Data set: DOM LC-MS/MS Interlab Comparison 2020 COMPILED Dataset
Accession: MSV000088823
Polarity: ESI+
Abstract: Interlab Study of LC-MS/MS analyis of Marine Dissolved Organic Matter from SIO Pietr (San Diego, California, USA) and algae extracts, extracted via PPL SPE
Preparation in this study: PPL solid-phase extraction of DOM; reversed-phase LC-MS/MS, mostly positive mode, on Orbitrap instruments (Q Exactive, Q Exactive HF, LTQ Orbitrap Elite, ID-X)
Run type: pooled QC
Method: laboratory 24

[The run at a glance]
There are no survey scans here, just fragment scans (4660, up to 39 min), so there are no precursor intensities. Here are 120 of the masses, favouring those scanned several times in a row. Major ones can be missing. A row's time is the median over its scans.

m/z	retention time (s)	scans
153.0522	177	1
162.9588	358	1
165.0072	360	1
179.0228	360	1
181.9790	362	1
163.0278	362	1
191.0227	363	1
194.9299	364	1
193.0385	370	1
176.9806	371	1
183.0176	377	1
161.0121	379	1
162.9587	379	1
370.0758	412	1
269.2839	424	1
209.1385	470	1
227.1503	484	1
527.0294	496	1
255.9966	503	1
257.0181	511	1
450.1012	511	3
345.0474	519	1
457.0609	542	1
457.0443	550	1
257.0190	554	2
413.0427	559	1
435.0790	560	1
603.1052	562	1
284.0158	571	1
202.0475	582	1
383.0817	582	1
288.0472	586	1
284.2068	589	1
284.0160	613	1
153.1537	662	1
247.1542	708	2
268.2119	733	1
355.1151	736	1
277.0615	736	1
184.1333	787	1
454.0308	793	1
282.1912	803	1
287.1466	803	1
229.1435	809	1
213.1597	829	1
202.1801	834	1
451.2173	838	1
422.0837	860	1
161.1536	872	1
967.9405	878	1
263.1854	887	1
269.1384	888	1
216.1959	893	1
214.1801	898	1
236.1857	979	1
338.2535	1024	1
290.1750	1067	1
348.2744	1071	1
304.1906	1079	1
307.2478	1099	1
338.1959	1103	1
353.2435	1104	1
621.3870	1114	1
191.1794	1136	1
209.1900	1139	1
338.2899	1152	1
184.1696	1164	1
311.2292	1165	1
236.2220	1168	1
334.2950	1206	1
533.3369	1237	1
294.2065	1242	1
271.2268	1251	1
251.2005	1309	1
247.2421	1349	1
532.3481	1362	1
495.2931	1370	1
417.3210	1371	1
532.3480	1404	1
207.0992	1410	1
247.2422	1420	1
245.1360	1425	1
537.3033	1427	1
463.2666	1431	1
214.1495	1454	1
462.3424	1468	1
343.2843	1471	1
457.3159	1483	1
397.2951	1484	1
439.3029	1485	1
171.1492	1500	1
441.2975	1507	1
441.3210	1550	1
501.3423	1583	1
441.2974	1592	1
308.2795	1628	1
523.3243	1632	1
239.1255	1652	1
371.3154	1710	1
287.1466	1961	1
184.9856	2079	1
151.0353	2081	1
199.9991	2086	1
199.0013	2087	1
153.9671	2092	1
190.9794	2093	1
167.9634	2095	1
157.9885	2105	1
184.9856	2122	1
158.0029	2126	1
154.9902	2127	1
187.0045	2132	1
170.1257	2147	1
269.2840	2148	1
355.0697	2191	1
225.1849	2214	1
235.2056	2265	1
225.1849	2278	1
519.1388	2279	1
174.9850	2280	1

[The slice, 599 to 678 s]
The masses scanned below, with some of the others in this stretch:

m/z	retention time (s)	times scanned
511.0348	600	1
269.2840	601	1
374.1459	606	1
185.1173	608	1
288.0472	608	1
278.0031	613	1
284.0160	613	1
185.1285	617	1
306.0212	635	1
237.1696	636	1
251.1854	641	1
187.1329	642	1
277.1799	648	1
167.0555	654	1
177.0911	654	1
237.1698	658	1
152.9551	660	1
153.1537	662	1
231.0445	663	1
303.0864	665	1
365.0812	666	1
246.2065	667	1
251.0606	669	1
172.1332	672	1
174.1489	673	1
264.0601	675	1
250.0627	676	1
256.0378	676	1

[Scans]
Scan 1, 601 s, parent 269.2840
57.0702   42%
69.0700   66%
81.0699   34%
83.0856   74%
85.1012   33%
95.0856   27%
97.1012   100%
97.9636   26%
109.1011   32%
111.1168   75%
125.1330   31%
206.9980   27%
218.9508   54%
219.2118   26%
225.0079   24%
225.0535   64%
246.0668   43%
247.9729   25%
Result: Tentatively the lipid FOH 18:1 (C18H36O, [M+H]+).
Peaks: 57.0702 C4H9+; 69.0700 C5H9+; 81.0699 C6H9+; 83.0856 C6H11+; 85.1012 C6H13+; 95.0856 C7H11+; 97.1012 C7H13+; 109.1011 C8H13+; 111.1168 C8H15+; 125.1330 C9H17+

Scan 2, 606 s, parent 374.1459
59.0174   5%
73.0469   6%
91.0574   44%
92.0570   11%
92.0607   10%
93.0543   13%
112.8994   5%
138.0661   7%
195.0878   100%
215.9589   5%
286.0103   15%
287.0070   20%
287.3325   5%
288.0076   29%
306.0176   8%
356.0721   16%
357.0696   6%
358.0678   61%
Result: By mass alone: 138.0661 C6H8N3O+, 93.0543 C3H9O3+.

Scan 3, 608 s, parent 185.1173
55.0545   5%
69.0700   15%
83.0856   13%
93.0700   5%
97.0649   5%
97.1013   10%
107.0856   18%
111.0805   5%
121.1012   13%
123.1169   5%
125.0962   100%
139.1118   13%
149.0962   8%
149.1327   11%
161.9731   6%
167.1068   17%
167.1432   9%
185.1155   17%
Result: Likely formula C10H16O3 ([M+H]+, ion C10H17O3+).
Peaks: 55.0545 C4H7+; 69.0700 C5H9+; 83.0856 C6H11+; 93.0700 C7H9+; 97.0649 C6H9O+; 97.1013 C7H13+; 107.0856 C8H11+; 111.0805 C7H11O+; 121.1012 C9H13+; 123.1169 C9H15+; 125.0962 C8H13O+; 139.1118 C9H15O+; 149.0962 C10H13O+; 167.1068 C10H15O2+; 185.1155 C10H17O3+ (precursor)

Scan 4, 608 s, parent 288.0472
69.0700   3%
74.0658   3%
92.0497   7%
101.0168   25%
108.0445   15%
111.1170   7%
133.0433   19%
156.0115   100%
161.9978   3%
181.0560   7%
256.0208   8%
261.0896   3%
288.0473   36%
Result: Likely formula C10H13N3O3S2 ([M+H]+, ion C10H14N3O3S2+). Likely class: Benzene and substituted derivatives.
Peaks: 92.0497 C6H6N+; 101.0168 C3H5N2S+; 108.0445 C6H6NO+; 133.0433 C4H9N2OS+; 156.0115 C6H6NO2S+; 256.0208 C9H10N3O2S2+; 288.0473 C10H14N3O3S2+ (precursor)

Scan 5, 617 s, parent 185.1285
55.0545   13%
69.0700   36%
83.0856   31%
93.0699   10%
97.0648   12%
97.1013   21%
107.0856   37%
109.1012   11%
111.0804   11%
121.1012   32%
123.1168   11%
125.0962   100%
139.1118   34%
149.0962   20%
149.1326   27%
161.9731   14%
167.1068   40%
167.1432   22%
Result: Likely formula C9H16N2O2 ([M+H]+, ion C9H17N2O2+).
Peaks: 55.0545 C4H7+; 69.0700 C5H9+; 83.0856 C6H11+; 93.0699 C7H9+; 97.0648 C6H9O+; 97.1013 C7H13+; 107.0856 C8H11+; 109.1012 C8H13+; 111.0804 C7H11O+; 125.0962 C8H13O+

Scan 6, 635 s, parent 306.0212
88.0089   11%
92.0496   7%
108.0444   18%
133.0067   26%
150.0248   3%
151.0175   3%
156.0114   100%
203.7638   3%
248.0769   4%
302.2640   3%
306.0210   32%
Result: Ranked ion formulas (unconfirmed): C9H12N3O5S2+ 0.84. If right, neutral C9H11N3O5S2, [M+H]+. Under C9H12N3O5S2+: assigned ions: 156.0114 C6H6NO2S+, 133.0067 C3H5N2O2S+, 108.0444 C6H6NO+, 92.0496 C6H6N+.

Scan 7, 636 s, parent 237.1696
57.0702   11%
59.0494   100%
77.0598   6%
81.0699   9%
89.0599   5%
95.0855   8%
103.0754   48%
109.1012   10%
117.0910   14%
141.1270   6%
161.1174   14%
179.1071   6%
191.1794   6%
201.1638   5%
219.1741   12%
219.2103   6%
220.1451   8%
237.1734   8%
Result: Likely formula C11H24O5 ([M+H]+, ion C11H25O5+). Likely class: Organooxygen compounds.
Ranked candidates for C11H24O5 [M+H]+: 4% 1-[1-[2-(2-methoxyethoxy)ethoxy]propan-2-yloxy]propan-2-ol, COCCOCCOCC(C)OCC(C)O; 3% COCCOCCCOCCOCCOC (in silico); 3% COCCOCCOCC(C)OCCOC (in silico); 90% none of these
Peaks: 57.0702 C4H9+; 59.0494 C3H7O+; 77.0598 C3H9O2+; 81.0699 C6H9+; 89.0599 C4H9O2+; 95.0855 C7H11+; 103.0754 C5H11O2+; 109.1012 C8H13+; 117.0910 C6H13O2+; 141.1270 C9H17O+; 161.1174 C8H17O3+

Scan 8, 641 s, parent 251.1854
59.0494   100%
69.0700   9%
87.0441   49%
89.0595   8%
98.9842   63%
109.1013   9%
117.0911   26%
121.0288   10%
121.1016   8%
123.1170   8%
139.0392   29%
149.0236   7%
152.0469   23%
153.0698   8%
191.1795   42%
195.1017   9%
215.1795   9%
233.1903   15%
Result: Tentatively Tetrapropylene glycol, CC(O)COC(C)COC(C)COC(C)CO or a related isomer (C12H26O5, [M+H]+).

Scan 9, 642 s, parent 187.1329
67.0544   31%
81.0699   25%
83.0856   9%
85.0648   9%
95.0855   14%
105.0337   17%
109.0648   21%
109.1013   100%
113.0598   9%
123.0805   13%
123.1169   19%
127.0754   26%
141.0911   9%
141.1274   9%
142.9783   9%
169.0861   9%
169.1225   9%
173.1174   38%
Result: Ion formula C10H19O3+; adduct and structure open.
Peaks: 67.0544 C5H7+; 81.0699 C6H9+; 83.0856 C6H11+; 85.0648 C5H9O+; 95.0855 C7H11+; 109.0648 C7H9O+; 109.1013 C8H13+; 113.0598 C6H9O2+; 123.0805 C8H11O+; 123.1169 C9H15+; 127.0754 C7H11O2+; 141.0911 C8H13O2+; 141.1274 C9H17O+; 169.1225 C10H17O2+; 173.1174 C9H17O3+

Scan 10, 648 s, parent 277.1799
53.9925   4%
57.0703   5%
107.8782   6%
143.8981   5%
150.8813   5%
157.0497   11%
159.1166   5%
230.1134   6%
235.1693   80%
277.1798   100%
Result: Best ion formula, uncertain: C17H25O3+.
Peaks: 57.0703 C4H9+; 159.1166 C12H15+; 235.1693 C15H23O2+; 277.1798 C17H25O3+ (precursor)

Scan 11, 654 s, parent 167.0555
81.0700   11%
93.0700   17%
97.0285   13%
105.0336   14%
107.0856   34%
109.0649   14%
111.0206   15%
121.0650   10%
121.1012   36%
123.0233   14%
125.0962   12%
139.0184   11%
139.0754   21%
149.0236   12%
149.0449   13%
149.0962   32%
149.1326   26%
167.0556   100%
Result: Precursor loses H2O to 149.0449. By mass alone: 149.0449 C5H9O5+.

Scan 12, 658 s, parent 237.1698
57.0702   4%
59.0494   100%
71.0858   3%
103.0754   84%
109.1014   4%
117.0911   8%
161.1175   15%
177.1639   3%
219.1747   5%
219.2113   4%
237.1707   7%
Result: Likely formula C11H24O5 ([M+H]+, ion C11H25O5+).
Ranked candidates for C11H24O5 [M+H]+: 4% 1-[1-[2-(2-methoxyethoxy)ethoxy]propan-2-yloxy]propan-2-ol, COCCOCCOCC(C)OCC(C)O; 3% COCCOCCCOCCOCCOC (in silico); 3% COCCOCCOCC(C)OCCOC (in silico); 90% none of these
Peaks: 59.0494 C3H7O+; 103.0754 C5H11O2+; 117.0911 C6H13O2+; 161.1175 C8H17O3+; 237.1707 C11H25O5+ (precursor)

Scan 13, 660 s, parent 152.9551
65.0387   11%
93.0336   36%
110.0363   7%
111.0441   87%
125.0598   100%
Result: Unknown.

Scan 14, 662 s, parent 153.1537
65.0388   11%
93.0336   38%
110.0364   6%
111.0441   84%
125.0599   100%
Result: No confident match or formula.

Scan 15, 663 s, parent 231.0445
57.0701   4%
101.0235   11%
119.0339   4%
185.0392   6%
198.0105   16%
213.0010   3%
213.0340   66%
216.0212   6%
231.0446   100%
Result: Precursor loses H2O to 213.0340. By mass alone: 119.0339 C4H7O4+, 101.0235 C4H5O3+, 57.0701 C4H9+.

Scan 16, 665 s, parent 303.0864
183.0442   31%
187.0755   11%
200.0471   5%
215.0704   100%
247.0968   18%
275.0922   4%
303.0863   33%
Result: [M+H]+ of C16H14O6, probably COc1cc(C=O)cc(-c2cc(C=O)cc(OC)c2O)c1O. Likely class: Phenols.
Ranked candidates for C16H14O6 [M+H]+: 71% COc1cc(C=O)cc(-c2cc(C=O)cc(OC)c2O)c1O; 29% none of these
Peaks: 183.0442 C12H7O2+; 187.0755 C12H11O2+; 215.0704 C13H11O3+; 247.0968 C14H15O4+; 275.0922 C15H15O5+; 303.0863 C16H15O6+ (precursor)

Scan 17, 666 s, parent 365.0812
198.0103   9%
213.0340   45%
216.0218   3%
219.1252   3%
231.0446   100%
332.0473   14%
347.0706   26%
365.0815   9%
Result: Precursor loses H2O to 347.0706. Ranked ion formulas (unconfirmed): C18H19Cl2N2O2+ 0.63. If right, neutral C18H18Cl2N2O2, [M+H]+. Under C18H19Cl2N2O2+: fragment formulas: 347.0706 C18H17Cl2N2O+, 231.0446 C10H13Cl2N2+.

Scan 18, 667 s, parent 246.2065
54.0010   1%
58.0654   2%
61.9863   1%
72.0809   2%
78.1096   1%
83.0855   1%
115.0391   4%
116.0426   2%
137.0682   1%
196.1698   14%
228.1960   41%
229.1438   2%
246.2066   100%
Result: Likely formula C13H27NO3 ([M+H]+, ion C13H28NO3+).
Peaks: 58.0654 C3H8N+; 72.0809 C4H10N+; 115.0391 C5H7O3+; 196.1698 C12H22NO+; 228.1960 C13H26NO2+; 246.2066 C13H28NO3+ (precursor)

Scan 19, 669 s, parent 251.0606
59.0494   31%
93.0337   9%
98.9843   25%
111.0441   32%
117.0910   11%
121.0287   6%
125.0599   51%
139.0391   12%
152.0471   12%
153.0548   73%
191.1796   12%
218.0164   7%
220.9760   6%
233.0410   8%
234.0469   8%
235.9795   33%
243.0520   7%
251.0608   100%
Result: By mass alone: 59.0494 C3H7O+.

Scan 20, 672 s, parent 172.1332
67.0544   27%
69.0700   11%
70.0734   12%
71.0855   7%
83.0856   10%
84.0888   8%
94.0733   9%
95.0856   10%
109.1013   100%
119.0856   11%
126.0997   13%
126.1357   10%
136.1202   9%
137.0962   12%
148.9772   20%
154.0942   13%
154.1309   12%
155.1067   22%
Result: Ion formula C9H18NO2+; adduct and structure open.
Peaks: 67.0544 C5H7+; 69.0700 C5H9+; 71.0855 C5H11+; 83.0856 C6H11+; 95.0856 C7H11+; 109.1013 C8H13+; 119.0856 C9H11+; 137.0962 C9H13O+; 155.1067 C9H15O2+

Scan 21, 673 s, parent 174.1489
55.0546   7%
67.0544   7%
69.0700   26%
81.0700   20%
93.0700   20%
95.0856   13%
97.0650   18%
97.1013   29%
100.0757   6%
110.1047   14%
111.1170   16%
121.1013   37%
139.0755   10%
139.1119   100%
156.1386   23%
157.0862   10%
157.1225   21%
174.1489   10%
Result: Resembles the [M+H]+ spectrum of Allyl hexanoate (C=CCOC(=O)CCCCC, m/z 157.1223); the precursor differs by +H3N. That gives C9H20NO2+. The scaffold is a hypothesis.
Peaks: 55.0546 C4H7+; 67.0544 C5H7+; 69.0700 C5H9+; 81.0700 C6H9+; 93.0700 C7H9+; 95.0856 C7H11+; 97.0650 C6H9O+; 97.1013 C7H13+; 100.0757 C5H10NO+; 111.1170 C8H15+; 121.1013 C9H13+; 139.1119 C9H15O+; 156.1386 C9H18NO+; 157.1225 C9H17O2+; 174.1489 C9H20NO2+ (precursor)

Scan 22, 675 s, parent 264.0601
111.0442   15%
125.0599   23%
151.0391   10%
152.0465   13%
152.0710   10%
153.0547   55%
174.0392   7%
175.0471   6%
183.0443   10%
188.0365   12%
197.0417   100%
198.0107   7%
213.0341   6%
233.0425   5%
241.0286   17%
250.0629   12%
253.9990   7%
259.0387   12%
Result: Likely calcium adduct ion: CaC11H16N2OS+.

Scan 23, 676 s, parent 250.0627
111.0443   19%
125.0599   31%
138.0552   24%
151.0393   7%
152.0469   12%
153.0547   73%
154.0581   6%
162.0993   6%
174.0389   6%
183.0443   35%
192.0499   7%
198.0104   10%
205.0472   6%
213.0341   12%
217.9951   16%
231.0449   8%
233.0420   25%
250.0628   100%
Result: By mass alone: 138.0552 C7H8NO2+, 111.0443 C6H7O2+.

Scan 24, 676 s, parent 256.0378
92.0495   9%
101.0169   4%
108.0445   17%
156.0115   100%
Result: Best ion formula, uncertain: C9H10N3O4S+.
Peaks: 92.0495 C6H6N+; 101.0169 C3H5N2S+; 108.0445 C6H6NO+; 156.0115 C6H6NO2S+

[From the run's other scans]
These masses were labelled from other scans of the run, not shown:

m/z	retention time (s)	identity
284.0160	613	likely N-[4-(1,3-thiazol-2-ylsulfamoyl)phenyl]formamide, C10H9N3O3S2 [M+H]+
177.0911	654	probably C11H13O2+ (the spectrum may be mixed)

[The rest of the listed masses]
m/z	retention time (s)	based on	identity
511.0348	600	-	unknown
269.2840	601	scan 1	tentatively FOH 18:1, C18H36O [M+H]+
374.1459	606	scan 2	unknown
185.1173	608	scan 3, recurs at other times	probably C10H16O3 [M+H]+ (perhaps background, or a peak's tail)
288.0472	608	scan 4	probably C10H13N3O3S2 [M+H]+
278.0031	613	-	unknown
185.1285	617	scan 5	probably C9H16N2O2 [M+H]+
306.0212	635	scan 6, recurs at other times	unknown (perhaps background, or a peak's tail)
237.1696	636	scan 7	probably C11H24O5 [M+H]+
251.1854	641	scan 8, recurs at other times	tentatively Tetrapropylene glycol or an isomer, C12H26O5 [M+H]+, usually a lab contaminant (perhaps background, or a peak's tail)
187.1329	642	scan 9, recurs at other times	C10H19O3+ (perhaps background, or a peak's tail)
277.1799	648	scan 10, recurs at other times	tentatively C17H25O3+ (perhaps background, or a peak's tail)
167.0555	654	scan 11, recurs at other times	unknown (perhaps background, or a peak's tail)
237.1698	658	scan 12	probably C11H24O5 [M+H]+
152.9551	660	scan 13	unknown
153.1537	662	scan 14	unknown
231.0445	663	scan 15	unknown
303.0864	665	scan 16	likely COc1cc(C=O)cc(-c2cc(C=O)cc(OC)c2O)c1O, C16H14O6 [M+H]+
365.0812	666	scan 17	unknown
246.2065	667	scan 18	probably C13H27NO3 [M+H]+
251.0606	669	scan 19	unknown
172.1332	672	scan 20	C9H18NO2+
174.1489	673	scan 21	C9H20NO2+
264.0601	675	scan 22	probably a calcium adduct ion
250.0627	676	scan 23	unknown
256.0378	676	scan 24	tentatively C9H10N3O4S+